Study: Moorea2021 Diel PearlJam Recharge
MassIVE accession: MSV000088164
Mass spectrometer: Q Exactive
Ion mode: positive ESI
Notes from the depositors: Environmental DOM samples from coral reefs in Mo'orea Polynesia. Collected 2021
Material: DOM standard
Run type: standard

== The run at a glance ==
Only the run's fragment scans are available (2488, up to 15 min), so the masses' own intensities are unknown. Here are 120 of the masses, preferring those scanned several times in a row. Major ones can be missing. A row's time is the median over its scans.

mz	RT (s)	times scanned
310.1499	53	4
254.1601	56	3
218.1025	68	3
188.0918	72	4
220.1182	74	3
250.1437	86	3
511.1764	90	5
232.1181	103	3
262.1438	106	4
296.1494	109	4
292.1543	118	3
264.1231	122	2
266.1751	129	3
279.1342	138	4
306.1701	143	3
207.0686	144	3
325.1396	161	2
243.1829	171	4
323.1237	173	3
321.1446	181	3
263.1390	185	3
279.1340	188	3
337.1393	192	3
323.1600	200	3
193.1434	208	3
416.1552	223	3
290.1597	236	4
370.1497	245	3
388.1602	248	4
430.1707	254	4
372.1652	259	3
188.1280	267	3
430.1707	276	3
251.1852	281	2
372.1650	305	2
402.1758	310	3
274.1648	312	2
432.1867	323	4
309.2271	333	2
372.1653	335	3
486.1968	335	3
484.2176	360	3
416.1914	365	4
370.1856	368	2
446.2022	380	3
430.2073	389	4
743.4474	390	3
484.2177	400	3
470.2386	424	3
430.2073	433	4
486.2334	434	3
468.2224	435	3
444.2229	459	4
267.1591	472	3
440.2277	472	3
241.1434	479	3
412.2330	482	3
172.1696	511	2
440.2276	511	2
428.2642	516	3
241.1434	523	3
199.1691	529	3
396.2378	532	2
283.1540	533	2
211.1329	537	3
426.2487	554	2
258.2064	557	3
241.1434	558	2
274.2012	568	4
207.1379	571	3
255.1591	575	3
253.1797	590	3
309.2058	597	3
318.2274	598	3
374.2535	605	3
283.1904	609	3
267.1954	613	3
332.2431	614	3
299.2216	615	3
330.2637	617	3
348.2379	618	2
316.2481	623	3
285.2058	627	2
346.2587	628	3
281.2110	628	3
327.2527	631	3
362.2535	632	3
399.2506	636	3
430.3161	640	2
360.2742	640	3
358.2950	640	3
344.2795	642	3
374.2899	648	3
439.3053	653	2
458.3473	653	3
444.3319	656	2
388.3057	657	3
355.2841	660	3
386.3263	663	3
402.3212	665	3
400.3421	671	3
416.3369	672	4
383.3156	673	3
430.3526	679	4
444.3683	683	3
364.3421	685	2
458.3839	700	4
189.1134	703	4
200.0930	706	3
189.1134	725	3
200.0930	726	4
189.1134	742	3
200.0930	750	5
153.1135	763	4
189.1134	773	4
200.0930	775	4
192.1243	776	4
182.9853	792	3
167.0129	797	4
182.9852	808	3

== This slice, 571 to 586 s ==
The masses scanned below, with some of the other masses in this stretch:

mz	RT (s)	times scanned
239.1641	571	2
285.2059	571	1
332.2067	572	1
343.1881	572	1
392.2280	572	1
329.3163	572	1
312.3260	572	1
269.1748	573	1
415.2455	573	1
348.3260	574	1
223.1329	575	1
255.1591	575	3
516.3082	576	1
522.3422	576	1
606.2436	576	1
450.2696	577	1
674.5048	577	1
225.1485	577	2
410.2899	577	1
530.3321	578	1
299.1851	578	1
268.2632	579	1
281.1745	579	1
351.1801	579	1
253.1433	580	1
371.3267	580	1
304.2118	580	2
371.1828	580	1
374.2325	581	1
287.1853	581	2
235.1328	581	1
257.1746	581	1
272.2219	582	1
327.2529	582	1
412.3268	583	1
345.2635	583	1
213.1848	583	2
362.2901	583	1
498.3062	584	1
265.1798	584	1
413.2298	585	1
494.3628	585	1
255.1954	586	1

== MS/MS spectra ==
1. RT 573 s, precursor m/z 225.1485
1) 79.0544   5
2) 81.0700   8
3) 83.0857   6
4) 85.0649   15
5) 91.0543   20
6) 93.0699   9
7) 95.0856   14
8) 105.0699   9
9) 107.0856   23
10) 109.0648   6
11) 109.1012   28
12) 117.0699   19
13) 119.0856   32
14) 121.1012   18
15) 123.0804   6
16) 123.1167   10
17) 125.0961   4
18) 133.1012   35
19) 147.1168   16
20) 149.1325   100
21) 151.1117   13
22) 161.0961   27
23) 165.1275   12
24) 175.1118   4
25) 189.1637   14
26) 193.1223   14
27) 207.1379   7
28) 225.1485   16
Ion formula C13H21O3+; adduct and structure open.
Peak formulas, by exact mass: 225.1485 = C13H21O3+ precursor | 207.1379 = C13H19O2+ | 193.1223 = C12H17O2+ | 165.1275 = C11H17O+ | 161.0961 = C11H13O+ | 151.1117 = C10H15O+ | 149.1325 = C11H17+ | 147.1168 = C11H15+ | 133.1012 = C10H13+ | 125.0961 = C8H13O+ | 123.1167 = C9H15+ | 123.0804 = C8H11O+ | 121.1012 = C9H13+ | 119.0856 = C9H11+ | 117.0699 = C9H9+ | 109.1012 = C8H13+ | 109.0648 = C7H9O+ | 107.0856 = C8H11+ | 105.0699 = C8H9+ | 95.0856 = C7H11+ | 93.0699 = C7H9+ | 91.0543 = C7H7+ | 85.0649 = C5H9O+ | 83.0857 = C6H11+ | 81.0700 = C6H9+ | 79.0544 = C6H7+

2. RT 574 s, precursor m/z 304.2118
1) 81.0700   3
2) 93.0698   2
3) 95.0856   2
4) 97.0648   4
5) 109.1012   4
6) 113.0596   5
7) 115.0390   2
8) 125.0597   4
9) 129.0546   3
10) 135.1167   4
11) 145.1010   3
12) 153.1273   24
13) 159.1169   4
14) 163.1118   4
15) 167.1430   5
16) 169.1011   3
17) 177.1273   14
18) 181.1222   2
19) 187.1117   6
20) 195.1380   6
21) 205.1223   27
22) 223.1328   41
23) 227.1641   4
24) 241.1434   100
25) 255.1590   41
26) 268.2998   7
Ion formula C15H30NO5+; adduct and structure open.
Peak formulas, by exact mass: 255.1590 = C14H23O4+ | 241.1434 = C13H21O4+ | 223.1328 = C13H19O3+ | 205.1223 = C13H17O2+ | 195.1380 = C12H19O2+ | 187.1117 = C13H15O+ | 177.1273 = C12H17O+ | 167.1430 = C11H19O+ | 163.1118 = C11H15O+ | 159.1169 = C12H15+ | 153.1273 = C10H17O+ | 113.0596 = C6H9O2+ | 109.1012 = C8H13+ | 97.0648 = C6H9O+

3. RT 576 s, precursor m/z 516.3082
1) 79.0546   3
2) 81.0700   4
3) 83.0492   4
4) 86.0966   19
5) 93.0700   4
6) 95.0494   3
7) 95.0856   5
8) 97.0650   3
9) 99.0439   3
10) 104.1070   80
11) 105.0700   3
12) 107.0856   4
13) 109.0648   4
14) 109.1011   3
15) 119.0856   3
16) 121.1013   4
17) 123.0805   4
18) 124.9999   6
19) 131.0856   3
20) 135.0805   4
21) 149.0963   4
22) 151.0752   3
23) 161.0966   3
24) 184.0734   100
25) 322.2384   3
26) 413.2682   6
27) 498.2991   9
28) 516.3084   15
[M+H]+ of LPC 18:4, C26H46NO7P (rule-based lipid annotation). The chain is known only by its carbons and double bonds.
Peak formulas, by exact mass: 516.3084 = C26H47NO7P+ precursor | 498.2991 = C26H45NO6P+ | 413.2682 = C26H37O4+ | 184.0734 = C5H15NO4P+ | 135.0805 = C9H11O+ | 124.9999 = C2H6O4P+ | 121.1013 = C9H13+ | 107.0856 = C8H11+ | 104.1070 = C5H14NO+ | 95.0856 = C7H11+ | 86.0966 = C5H12N+

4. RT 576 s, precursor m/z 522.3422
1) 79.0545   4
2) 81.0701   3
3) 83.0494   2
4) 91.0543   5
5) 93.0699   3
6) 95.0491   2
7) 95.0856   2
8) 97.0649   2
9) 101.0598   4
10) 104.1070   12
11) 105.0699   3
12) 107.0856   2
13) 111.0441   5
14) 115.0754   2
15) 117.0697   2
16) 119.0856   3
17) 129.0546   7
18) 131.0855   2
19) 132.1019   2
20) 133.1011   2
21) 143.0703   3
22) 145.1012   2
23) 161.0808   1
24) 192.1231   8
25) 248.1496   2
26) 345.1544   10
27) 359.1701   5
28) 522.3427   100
Ion C29H48NO7+, likely [M+H]+ of C29H47NO7; structure open.
Peak formulas, by exact mass: 522.3427 = C29H48NO7+ precursor | 248.1496 = C11H22NO5+ | 192.1231 = C8H18NO4+ | 161.0808 = C7H13O4+ | 145.1012 = C11H13+ | 143.0703 = C7H11O3+ | 133.1011 = C10H13+ | 132.1019 = C6H14NO2+ | 131.0855 = C10H11+ | 129.0546 = C6H9O3+ | 119.0856 = C9H11+ | 117.0697 = C9H9+ | 115.0754 = C6H11O2+ | 111.0441 = C6H7O2+ | 107.0856 = C8H11+ | 105.0699 = C8H9+ | 104.1070 = C5H14NO+ | 101.0598 = C5H9O2+ | 97.0649 = C6H9O+ | 95.0856 = C7H11+ | 95.0491 = C6H7O+ | 93.0699 = C7H9+ | 91.0543 = C7H7+ | 83.0494 = C5H7O+ | 81.0701 = C6H9+ | 79.0545 = C6H7+

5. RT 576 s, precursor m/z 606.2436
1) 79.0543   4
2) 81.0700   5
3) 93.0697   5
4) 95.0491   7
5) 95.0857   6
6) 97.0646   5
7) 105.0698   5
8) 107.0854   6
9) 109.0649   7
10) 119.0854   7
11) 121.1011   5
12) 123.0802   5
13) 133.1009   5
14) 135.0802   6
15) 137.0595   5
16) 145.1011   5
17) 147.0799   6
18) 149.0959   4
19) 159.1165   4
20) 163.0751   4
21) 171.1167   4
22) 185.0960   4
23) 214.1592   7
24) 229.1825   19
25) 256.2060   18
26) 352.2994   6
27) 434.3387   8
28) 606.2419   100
Low-mass fragments fit 171.1167 C13H15+, 159.1165 C12H15+, 149.0959 C10H13O+, 145.1011 C11H13+, 135.0802 C9H11O+, 133.1009 C10H13+, 123.0802 C8H11O+, 121.1011 C9H13+, 119.0854 C9H11+, 109.0649 C7H9O+, 107.0854 C8H11+, 105.0698 C8H9+, 97.0646 C6H9O+, 95.0857 C7H11+, 95.0491 C6H7O+, 93.0697 C7H9+, 81.0700 C6H9+, 79.0543 C6H7+.

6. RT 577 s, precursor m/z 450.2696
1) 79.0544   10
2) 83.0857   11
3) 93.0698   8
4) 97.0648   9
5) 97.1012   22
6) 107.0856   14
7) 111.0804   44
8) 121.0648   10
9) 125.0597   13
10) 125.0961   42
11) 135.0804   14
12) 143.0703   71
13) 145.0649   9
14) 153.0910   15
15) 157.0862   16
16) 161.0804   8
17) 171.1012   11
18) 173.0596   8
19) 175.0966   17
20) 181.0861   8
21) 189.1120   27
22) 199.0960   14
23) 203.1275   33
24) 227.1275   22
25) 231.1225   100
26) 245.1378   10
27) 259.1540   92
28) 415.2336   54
Ion formula probably C21H40NO9+.
Peak formulas, by exact mass: 415.2336 = C21H35O8+ | 259.1540 = C13H23O5+ | 245.1378 = C12H21O5+ | 231.1225 = C11H19O5+ | 227.1275 = C12H19O4+ | 203.1275 = C10H19O4+ | 199.0960 = C10H15O4+ | 189.1120 = C9H17O4+ | 181.0861 = C10H13O3+ | 175.0966 = C8H15O4+ | 173.0596 = C11H9O2+ | 171.1012 = C9H15O3+ | 161.0804 = C7H13O4+ | 157.0862 = C8H13O3+ | 153.0910 = C9H13O2+ | 145.0649 = C10H9O+ | 143.0703 = C7H11O3+ | 135.0804 = C9H11O+ | 125.0961 = C8H13O+ | 125.0597 = C7H9O2+ | 121.0648 = C8H9O+ | 111.0804 = C7H11O+ | 107.0856 = C8H11+ | 97.1012 = C7H13+ | 97.0648 = C6H9O+ | 93.0698 = C7H9+ | 83.0857 = C6H11+ | 79.0544 = C6H7+

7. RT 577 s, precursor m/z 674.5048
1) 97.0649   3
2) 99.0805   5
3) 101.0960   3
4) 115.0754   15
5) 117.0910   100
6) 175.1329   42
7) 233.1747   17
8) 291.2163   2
Likely PPG (11), CC(O)COC(C)COC(C)COC(C)COC(C)COC(C)COC(C)COC(C)COC(C)COC(C)COC(C)CO (C33H68O12, [M+NH4]+).
Peak formulas, by exact mass: 233.1747 = C12H25O4+ | 175.1329 = C9H19O3+ | 117.0910 = C6H13O2+ | 115.0754 = C6H11O2+ | 99.0805 = C6H11O+
Ranked candidates for C33H68O12 [M+NH4]+: PPG (11), CC(O)COC(C)COC(C)COC(C)COC(C)COC(C)COC(C)COC(C)COC(C)COC(C)COC(C)CO 0.71 | none of these 0.29

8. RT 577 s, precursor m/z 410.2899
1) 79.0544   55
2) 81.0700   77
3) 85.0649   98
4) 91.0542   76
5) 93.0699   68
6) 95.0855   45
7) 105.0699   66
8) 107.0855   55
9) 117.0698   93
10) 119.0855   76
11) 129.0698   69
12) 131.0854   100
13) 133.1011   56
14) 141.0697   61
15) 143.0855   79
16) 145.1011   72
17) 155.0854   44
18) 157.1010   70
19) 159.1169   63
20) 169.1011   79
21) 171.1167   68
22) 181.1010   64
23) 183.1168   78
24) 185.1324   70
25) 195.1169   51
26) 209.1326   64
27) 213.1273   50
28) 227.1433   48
Ion formula C23H40NO5+; adduct and structure open.
Peak formulas, by exact mass: 213.1273 = C15H17O+ | 209.1326 = C16H17+ | 195.1169 = C15H15+ | 185.1324 = C14H17+ | 183.1168 = C14H15+ | 181.1010 = C14H13+ | 171.1167 = C13H15+ | 169.1011 = C13H13+ | 159.1169 = C12H15+ | 157.1010 = C12H13+ | 155.0854 = C12H11+ | 145.1011 = C11H13+ | 143.0855 = C11H11+ | 141.0697 = C11H9+ | 133.1011 = C10H13+ | 131.0854 = C10H11+ | 129.0698 = C10H9+ | 119.0855 = C9H11+ | 117.0698 = C9H9+ | 107.0855 = C8H11+ | 105.0699 = C8H9+ | 95.0855 = C7H11+ | 93.0699 = C7H9+ | 91.0542 = C7H7+ | 85.0649 = C5H9O+ | 81.0700 = C6H9+ | 79.0544 = C6H7+

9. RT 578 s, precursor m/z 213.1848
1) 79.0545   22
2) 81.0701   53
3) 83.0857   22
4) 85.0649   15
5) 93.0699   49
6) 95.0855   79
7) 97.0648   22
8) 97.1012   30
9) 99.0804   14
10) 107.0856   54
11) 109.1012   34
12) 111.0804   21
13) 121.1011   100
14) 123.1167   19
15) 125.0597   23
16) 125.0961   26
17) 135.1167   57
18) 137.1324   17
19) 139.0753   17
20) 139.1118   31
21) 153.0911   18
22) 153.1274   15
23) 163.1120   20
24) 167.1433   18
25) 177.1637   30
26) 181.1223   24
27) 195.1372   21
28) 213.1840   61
Ion C13H25O2+, likely [M+H]+ of C13H24O2; structure open.
Peak formulas, by exact mass: 213.1840 = C13H25O2+ precursor | 177.1637 = C13H21+ | 167.1433 = C11H19O+ | 153.1274 = C10H17O+ | 139.1118 = C9H15O+ | 137.1324 = C10H17+ | 135.1167 = C10H15+ | 125.0961 = C8H13O+ | 123.1167 = C9H15+ | 111.0804 = C7H11O+ | 109.1012 = C8H13+ | 107.0856 = C8H11+ | 99.0804 = C6H11O+ | 97.1012 = C7H13+ | 97.0648 = C6H9O+ | 95.0855 = C7H11+ | 93.0699 = C7H9+ | 85.0649 = C5H9O+ | 83.0857 = C6H11+ | 81.0701 = C6H9+ | 79.0545 = C6H7+

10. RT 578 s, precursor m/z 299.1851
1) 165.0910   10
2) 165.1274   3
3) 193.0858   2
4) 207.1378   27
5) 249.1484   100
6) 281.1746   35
Ion formula C16H27O5+; adduct and structure open.
Peak formulas, by exact mass: 281.1746 = C16H25O4+ | 249.1484 = C15H21O3+ | 207.1378 = C13H19O2+ | 165.0910 = C10H13O2+

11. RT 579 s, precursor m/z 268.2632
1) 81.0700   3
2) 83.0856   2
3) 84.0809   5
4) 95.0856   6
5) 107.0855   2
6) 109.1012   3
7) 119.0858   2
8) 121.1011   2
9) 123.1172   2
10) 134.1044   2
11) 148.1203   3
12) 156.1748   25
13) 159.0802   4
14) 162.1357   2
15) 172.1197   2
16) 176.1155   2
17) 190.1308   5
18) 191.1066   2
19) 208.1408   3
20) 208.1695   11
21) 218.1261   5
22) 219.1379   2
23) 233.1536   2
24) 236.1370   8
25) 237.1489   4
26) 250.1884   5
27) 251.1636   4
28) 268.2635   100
Ion formula probably C17H34NO+. A better scan would help confirm this.

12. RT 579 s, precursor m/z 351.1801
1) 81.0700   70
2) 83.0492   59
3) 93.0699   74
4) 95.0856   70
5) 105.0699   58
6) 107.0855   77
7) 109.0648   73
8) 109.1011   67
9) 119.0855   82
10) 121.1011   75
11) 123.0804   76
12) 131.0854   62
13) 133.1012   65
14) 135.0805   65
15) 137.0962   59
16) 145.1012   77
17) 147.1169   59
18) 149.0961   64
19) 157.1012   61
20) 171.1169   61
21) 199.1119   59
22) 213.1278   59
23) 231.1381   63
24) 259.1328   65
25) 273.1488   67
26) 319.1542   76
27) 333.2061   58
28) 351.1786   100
Ion formula C19H27O6+; adduct and structure open.
Peak formulas, by exact mass: 351.1786 = C19H27O6+ precursor | 319.1542 = C18H23O5+ | 273.1488 = C17H21O3+ | 259.1328 = C16H19O3+ | 231.1381 = C15H19O2+ | 213.1278 = C15H17O+ | 199.1119 = C14H15O+ | 171.1169 = C13H15+ | 157.1012 = C12H13+ | 149.0961 = C10H13O+ | 147.1169 = C11H15+ | 145.1012 = C11H13+ | 137.0962 = C9H13O+ | 135.0805 = C9H11O+ | 133.1012 = C10H13+ | 131.0854 = C10H11+ | 123.0804 = C8H11O+ | 121.1011 = C9H13+ | 119.0855 = C9H11+ | 109.1011 = C8H13+ | 109.0648 = C7H9O+ | 107.0855 = C8H11+ | 105.0699 = C8H9+ | 95.0856 = C7H11+ | 93.0699 = C7H9+ | 83.0492 = C5H7O+ | 81.0700 = C6H9+

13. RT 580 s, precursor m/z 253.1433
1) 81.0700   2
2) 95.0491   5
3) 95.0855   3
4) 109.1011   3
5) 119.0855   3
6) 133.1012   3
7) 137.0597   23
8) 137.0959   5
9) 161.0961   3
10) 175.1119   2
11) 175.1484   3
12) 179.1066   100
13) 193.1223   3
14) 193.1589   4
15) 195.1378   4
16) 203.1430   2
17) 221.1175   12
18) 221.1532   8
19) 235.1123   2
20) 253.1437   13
Ion C14H21O4+, likely [M+H]+ of C14H20O4; structure open.
Peak formulas, by exact mass: 253.1437 = C14H21O4+ precursor | 221.1175 = C13H17O3+ | 179.1066 = C11H15O2+ | 137.0959 = C9H13O+ | 137.0597 = C8H9O2+ | 95.0491 = C6H7O+

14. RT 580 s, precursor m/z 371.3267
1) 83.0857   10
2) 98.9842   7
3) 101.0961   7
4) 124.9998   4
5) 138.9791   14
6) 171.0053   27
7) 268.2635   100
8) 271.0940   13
Ion formula C21H43N2O3+; adduct and structure open.
Peak formulas, by exact mass: 268.2635 = C17H34NO+ | 101.0961 = C6H13O+ | 83.0857 = C6H11+

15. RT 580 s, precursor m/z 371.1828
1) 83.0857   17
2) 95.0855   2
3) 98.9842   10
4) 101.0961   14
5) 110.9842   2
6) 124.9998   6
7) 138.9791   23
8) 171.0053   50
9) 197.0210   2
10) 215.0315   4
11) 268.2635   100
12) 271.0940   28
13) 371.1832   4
Ion C15H32O8P+, likely [M+H]+ of C15H31O8P; structure open.
Peak formulas, by exact mass: 371.1832 = C15H32O8P+ precursor | 271.0940 = C9H20O7P+ | 215.0315 = C5H12O7P+ | 171.0053 = C3H8O6P+ | 138.9791 = C2H4O5P+ | 124.9998 = C2H6O4P+ | 101.0961 = C6H13O+ | 98.9842 = H4O4P+ | 83.0857 = C6H11+
Ranked candidates for C15H31O8P [M+H]+: CCCCOCCOP(=O)(OCCOCCCC)OCC(=O)OC (in silico) 0.15 | none of these 0.85

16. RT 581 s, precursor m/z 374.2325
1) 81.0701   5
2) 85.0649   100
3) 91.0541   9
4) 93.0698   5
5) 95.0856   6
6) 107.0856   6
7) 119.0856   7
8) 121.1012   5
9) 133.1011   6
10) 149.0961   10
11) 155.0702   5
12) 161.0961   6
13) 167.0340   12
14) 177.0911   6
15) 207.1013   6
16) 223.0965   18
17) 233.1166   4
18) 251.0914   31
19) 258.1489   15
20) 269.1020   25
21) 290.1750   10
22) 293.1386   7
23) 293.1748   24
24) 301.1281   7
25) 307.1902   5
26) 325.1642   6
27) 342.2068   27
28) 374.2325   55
Ion C22H32NO4+, likely [M+H]+ of C22H31NO4; structure open.
Peak formulas, by exact mass: 374.2325 = C22H32NO4+ precursor | 342.2068 = C21H28NO3+ | 307.1902 = C18H27O4+ | 293.1748 = C17H25O4+ | 290.1750 = C17H24NO3+ | 258.1489 = C16H20NO2+ | 233.1166 = C14H17O3+ | 223.0965 = C12H15O4+ | 207.1013 = C12H15O3+ | 177.0911 = C11H13O2+ | 167.0340 = C8H7O4+ | 161.0961 = C11H13O+ | 155.0702 = C8H11O3+ | 149.0961 = C10H13O+ | 133.1011 = C10H13+ | 121.1012 = C9H13+ | 119.0856 = C9H11+ | 107.0856 = C8H11+ | 95.0856 = C7H11+ | 93.0698 = C7H9+ | 91.0541 = C7H7+ | 85.0649 = C5H9O+ | 81.0701 = C6H9+

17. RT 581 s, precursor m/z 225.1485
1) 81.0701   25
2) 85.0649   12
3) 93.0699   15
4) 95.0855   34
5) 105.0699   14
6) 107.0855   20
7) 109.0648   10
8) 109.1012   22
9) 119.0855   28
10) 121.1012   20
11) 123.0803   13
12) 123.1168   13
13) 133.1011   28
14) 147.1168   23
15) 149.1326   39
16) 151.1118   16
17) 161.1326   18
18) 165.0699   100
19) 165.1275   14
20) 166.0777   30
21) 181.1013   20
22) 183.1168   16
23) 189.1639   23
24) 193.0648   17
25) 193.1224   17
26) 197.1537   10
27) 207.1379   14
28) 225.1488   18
Ion C13H21O3+, likely [M+H]+ of C13H20O3; structure open.
Peak formulas, by exact mass: 225.1488 = C13H21O3+ precursor | 207.1379 = C13H19O2+ | 197.1537 = C12H21O2+ | 193.1224 = C12H17O2+ | 165.1275 = C11H17O+ | 161.1326 = C12H17+ | 151.1118 = C10H15O+ | 149.1326 = C11H17+ | 147.1168 = C11H15+ | 133.1011 = C10H13+ | 123.1168 = C9H15+ | 123.0803 = C8H11O+ | 121.1012 = C9H13+ | 119.0855 = C9H11+ | 109.1012 = C8H13+ | 109.0648 = C7H9O+ | 107.0855 = C8H11+ | 105.0699 = C8H9+ | 95.0855 = C7H11+ | 93.0699 = C7H9+ | 85.0649 = C5H9O+ | 81.0701 = C6H9+

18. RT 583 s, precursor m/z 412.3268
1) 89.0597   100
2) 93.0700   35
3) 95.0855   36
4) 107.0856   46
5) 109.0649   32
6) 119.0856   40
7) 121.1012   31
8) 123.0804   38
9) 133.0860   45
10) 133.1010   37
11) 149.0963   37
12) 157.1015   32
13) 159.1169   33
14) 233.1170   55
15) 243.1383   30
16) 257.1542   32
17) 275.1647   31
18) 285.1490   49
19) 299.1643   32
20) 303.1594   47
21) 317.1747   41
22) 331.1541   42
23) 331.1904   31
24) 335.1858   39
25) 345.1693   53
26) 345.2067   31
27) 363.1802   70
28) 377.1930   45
Ion C20H46NO7+, likely [M+NH4]+ of C20H42O7; structure open. Likely class: Organooxygen compounds. A better scan would help confirm this.
Peak formulas, by exact mass: 159.1169 = C12H15+ | 157.1015 = C12H13+ | 149.0963 = C10H13O+ | 133.1010 = C10H13+ | 133.0860 = C6H13O3+ | 123.0804 = C8H11O+ | 121.1012 = C9H13+ | 119.0856 = C9H11+ | 109.0649 = C7H9O+ | 107.0856 = C8H11+ | 95.0855 = C7H11+ | 93.0700 = C7H9+ | 89.0597 = C4H9O2+
Ranked candidates for C20H42O7 [M+NH4]+: CCCCCCCCOCCOCCOCCOCCOCCOCCO 0.34 | CCCCC(CC)COCCOCCOCCOCCOCCOCCO 0.03 | none of these 0.63

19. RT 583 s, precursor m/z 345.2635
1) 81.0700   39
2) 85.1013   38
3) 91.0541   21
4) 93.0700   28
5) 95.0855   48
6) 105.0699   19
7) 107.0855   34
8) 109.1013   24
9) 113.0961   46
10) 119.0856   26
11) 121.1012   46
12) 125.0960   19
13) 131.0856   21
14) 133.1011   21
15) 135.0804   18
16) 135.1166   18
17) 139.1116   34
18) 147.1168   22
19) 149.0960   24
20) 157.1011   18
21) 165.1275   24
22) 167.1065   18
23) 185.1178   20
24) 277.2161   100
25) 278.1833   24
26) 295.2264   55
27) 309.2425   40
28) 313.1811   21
A weak lead: FA 18:1;O3 methyl ester, C19H36O5, [M+H]+.
Peak formulas, by exact mass: 309.2425 = C19H33O3+ | 295.2264 = C18H31O3+ | 277.2161 = C18H29O2+ | 185.1178 = C10H17O3+ | 167.1065 = C10H15O2+ | 165.1275 = C11H17O+ | 157.1011 = C12H13+ | 149.0960 = C10H13O+ | 147.1168 = C11H15+ | 139.1116 = C9H15O+ | 135.1166 = C10H15+ | 135.0804 = C9H11O+ | 133.1011 = C10H13+ | 131.0856 = C10H11+ | 125.0960 = C8H13O+ | 121.1012 = C9H13+ | 119.0856 = C9H11+ | 113.0961 = C7H13O+ | 109.1013 = C8H13+ | 107.0855 = C8H11+ | 105.0699 = C8H9+ | 95.0855 = C7H11+ | 93.0700 = C7H9+ | 91.0541 = C7H7+ | 85.1013 = C6H13+ | 81.0700 = C6H9+

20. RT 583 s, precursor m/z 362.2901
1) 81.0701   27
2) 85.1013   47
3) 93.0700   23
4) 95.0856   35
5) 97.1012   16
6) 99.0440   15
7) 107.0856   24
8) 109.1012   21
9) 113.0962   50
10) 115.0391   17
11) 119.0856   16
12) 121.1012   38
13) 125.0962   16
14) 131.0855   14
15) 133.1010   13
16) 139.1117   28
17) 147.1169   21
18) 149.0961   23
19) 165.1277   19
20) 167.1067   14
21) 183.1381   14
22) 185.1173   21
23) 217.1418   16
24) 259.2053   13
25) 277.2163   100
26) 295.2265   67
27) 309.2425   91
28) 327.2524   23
Comes out with scan 19, and the two masses fit one molecule, C19H36O5, as [M+H]+ there and [M+NH4]+ here. A weak lead: FA 18:1;O3 methyl ester, C19H36O5, [M+NH4]+.
Peak formulas, by exact mass: 327.2524 = C19H35O4+ | 309.2425 = C19H33O3+ | 295.2265 = C18H31O3+ | 277.2163 = C18H29O2+ | 259.2053 = C18H27O+ | 185.1173 = C10H17O3+ | 183.1381 = C11H19O2+ | 167.1067 = C10H15O2+ | 165.1277 = C11H17O+ | 149.0961 = C10H13O+ | 147.1169 = C11H15+ | 139.1117 = C9H15O+ | 133.1010 = C10H13+ | 131.0855 = C10H11+ | 125.0962 = C8H13O+ | 121.1012 = C9H13+ | 119.0856 = C9H11+ | 115.0391 = C5H7O3+ | 113.0962 = C7H13O+ | 109.1012 = C8H13+ | 107.0856 = C8H11+ | 99.0440 = C5H7O2+ | 97.1012 = C7H13+ | 95.0856 = C7H11+ | 93.0700 = C7H9+ | 85.1013 = C6H13+ | 81.0701 = C6H9+

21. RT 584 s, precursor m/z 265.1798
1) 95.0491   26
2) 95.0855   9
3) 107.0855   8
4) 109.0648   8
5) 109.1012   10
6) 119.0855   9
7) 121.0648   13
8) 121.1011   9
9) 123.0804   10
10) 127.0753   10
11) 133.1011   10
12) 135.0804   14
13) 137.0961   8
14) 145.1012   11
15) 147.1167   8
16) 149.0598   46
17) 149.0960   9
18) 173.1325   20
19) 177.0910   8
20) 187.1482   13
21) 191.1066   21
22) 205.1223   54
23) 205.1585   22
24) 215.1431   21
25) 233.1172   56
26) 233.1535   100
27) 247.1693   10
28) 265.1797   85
Ion formula C16H25O3+; adduct and structure open.
Peak formulas, by exact mass: 265.1797 = C16H25O3+ precursor | 247.1693 = C16H23O2+ | 233.1535 = C15H21O2+ | 215.1431 = C15H19O+ | 205.1585 = C14H21O+ | 205.1223 = C13H17O2+ | 191.1066 = C12H15O2+ | 187.1482 = C14H19+ | 177.0910 = C11H13O2+ | 173.1325 = C13H17+ | 149.0960 = C10H13O+ | 149.0598 = C9H9O2+ | 147.1167 = C11H15+ | 145.1012 = C11H13+ | 137.0961 = C9H13O+ | 135.0804 = C9H11O+ | 133.1011 = C10H13+ | 127.0753 = C7H11O2+ | 123.0804 = C8H11O+ | 121.1011 = C9H13+ | 121.0648 = C8H9O+ | 119.0855 = C9H11+ | 109.1012 = C8H13+ | 109.0648 = C7H9O+ | 107.0855 = C8H11+ | 95.0855 = C7H11+ | 95.0491 = C6H7O+

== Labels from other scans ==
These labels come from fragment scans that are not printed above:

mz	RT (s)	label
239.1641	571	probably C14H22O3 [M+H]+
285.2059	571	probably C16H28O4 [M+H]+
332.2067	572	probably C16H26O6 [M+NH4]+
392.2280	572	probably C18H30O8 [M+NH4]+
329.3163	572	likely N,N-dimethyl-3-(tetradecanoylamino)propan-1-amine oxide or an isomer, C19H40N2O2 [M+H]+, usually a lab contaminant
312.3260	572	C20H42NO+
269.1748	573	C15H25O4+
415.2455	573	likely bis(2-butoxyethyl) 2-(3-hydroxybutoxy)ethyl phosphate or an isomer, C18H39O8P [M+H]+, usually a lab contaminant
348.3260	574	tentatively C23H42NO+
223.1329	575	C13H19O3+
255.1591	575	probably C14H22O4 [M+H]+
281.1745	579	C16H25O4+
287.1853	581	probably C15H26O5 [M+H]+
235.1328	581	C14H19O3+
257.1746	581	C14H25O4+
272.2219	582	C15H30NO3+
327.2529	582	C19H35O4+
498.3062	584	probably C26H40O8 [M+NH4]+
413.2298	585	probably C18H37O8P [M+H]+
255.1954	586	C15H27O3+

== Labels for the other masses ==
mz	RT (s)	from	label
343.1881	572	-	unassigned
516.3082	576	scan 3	LPC 18:4, C26H46NO7P [M+H]+
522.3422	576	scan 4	probably C29H47NO7 [M+H]+
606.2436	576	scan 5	unassigned
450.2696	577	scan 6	tentatively C21H40NO9+
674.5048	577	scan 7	likely PPG (11), C33H68O12 [M+NH4]+, usually a lab contaminant
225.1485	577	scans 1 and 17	probably C13H20O3 [M+H]+
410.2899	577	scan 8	C23H40NO5+
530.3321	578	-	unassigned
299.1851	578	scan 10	C16H27O5+
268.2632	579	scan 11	tentatively C17H34NO+
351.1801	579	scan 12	C19H27O6+
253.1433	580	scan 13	probably C14H20O4 [M+H]+
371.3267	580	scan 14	C21H43N2O3+
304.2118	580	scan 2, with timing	probably [M+NH4]+ of the molecule that gives 287.1853 (C15H26O5)
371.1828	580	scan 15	probably C15H31O8P [M+H]+
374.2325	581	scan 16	probably C22H31NO4 [M+H]+
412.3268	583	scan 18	probably C20H42O7 [M+NH4]+
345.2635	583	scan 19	tentatively FA 18:1;O3 methyl ester, C19H36O5 [M+H]+
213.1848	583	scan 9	probably C13H24O2 [M+H]+
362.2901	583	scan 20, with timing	probably [M+NH4]+ of the molecule that gives 345.2635 (tentatively FA 18:1;O3 methyl ester)
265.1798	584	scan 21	C16H25O3+
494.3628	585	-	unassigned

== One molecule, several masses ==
- At 581 s, 2 masses probably come from one molecule, C15H26O5: 287.1853 [M+H]+ and 304.2118 [M+NH4]+.
- At 583 s, 2 masses probably come from one molecule, tentatively FA 18:1;O3 methyl ester (C19H36O5): 345.2635 [M+H]+ and 362.2901 [M+NH4]+.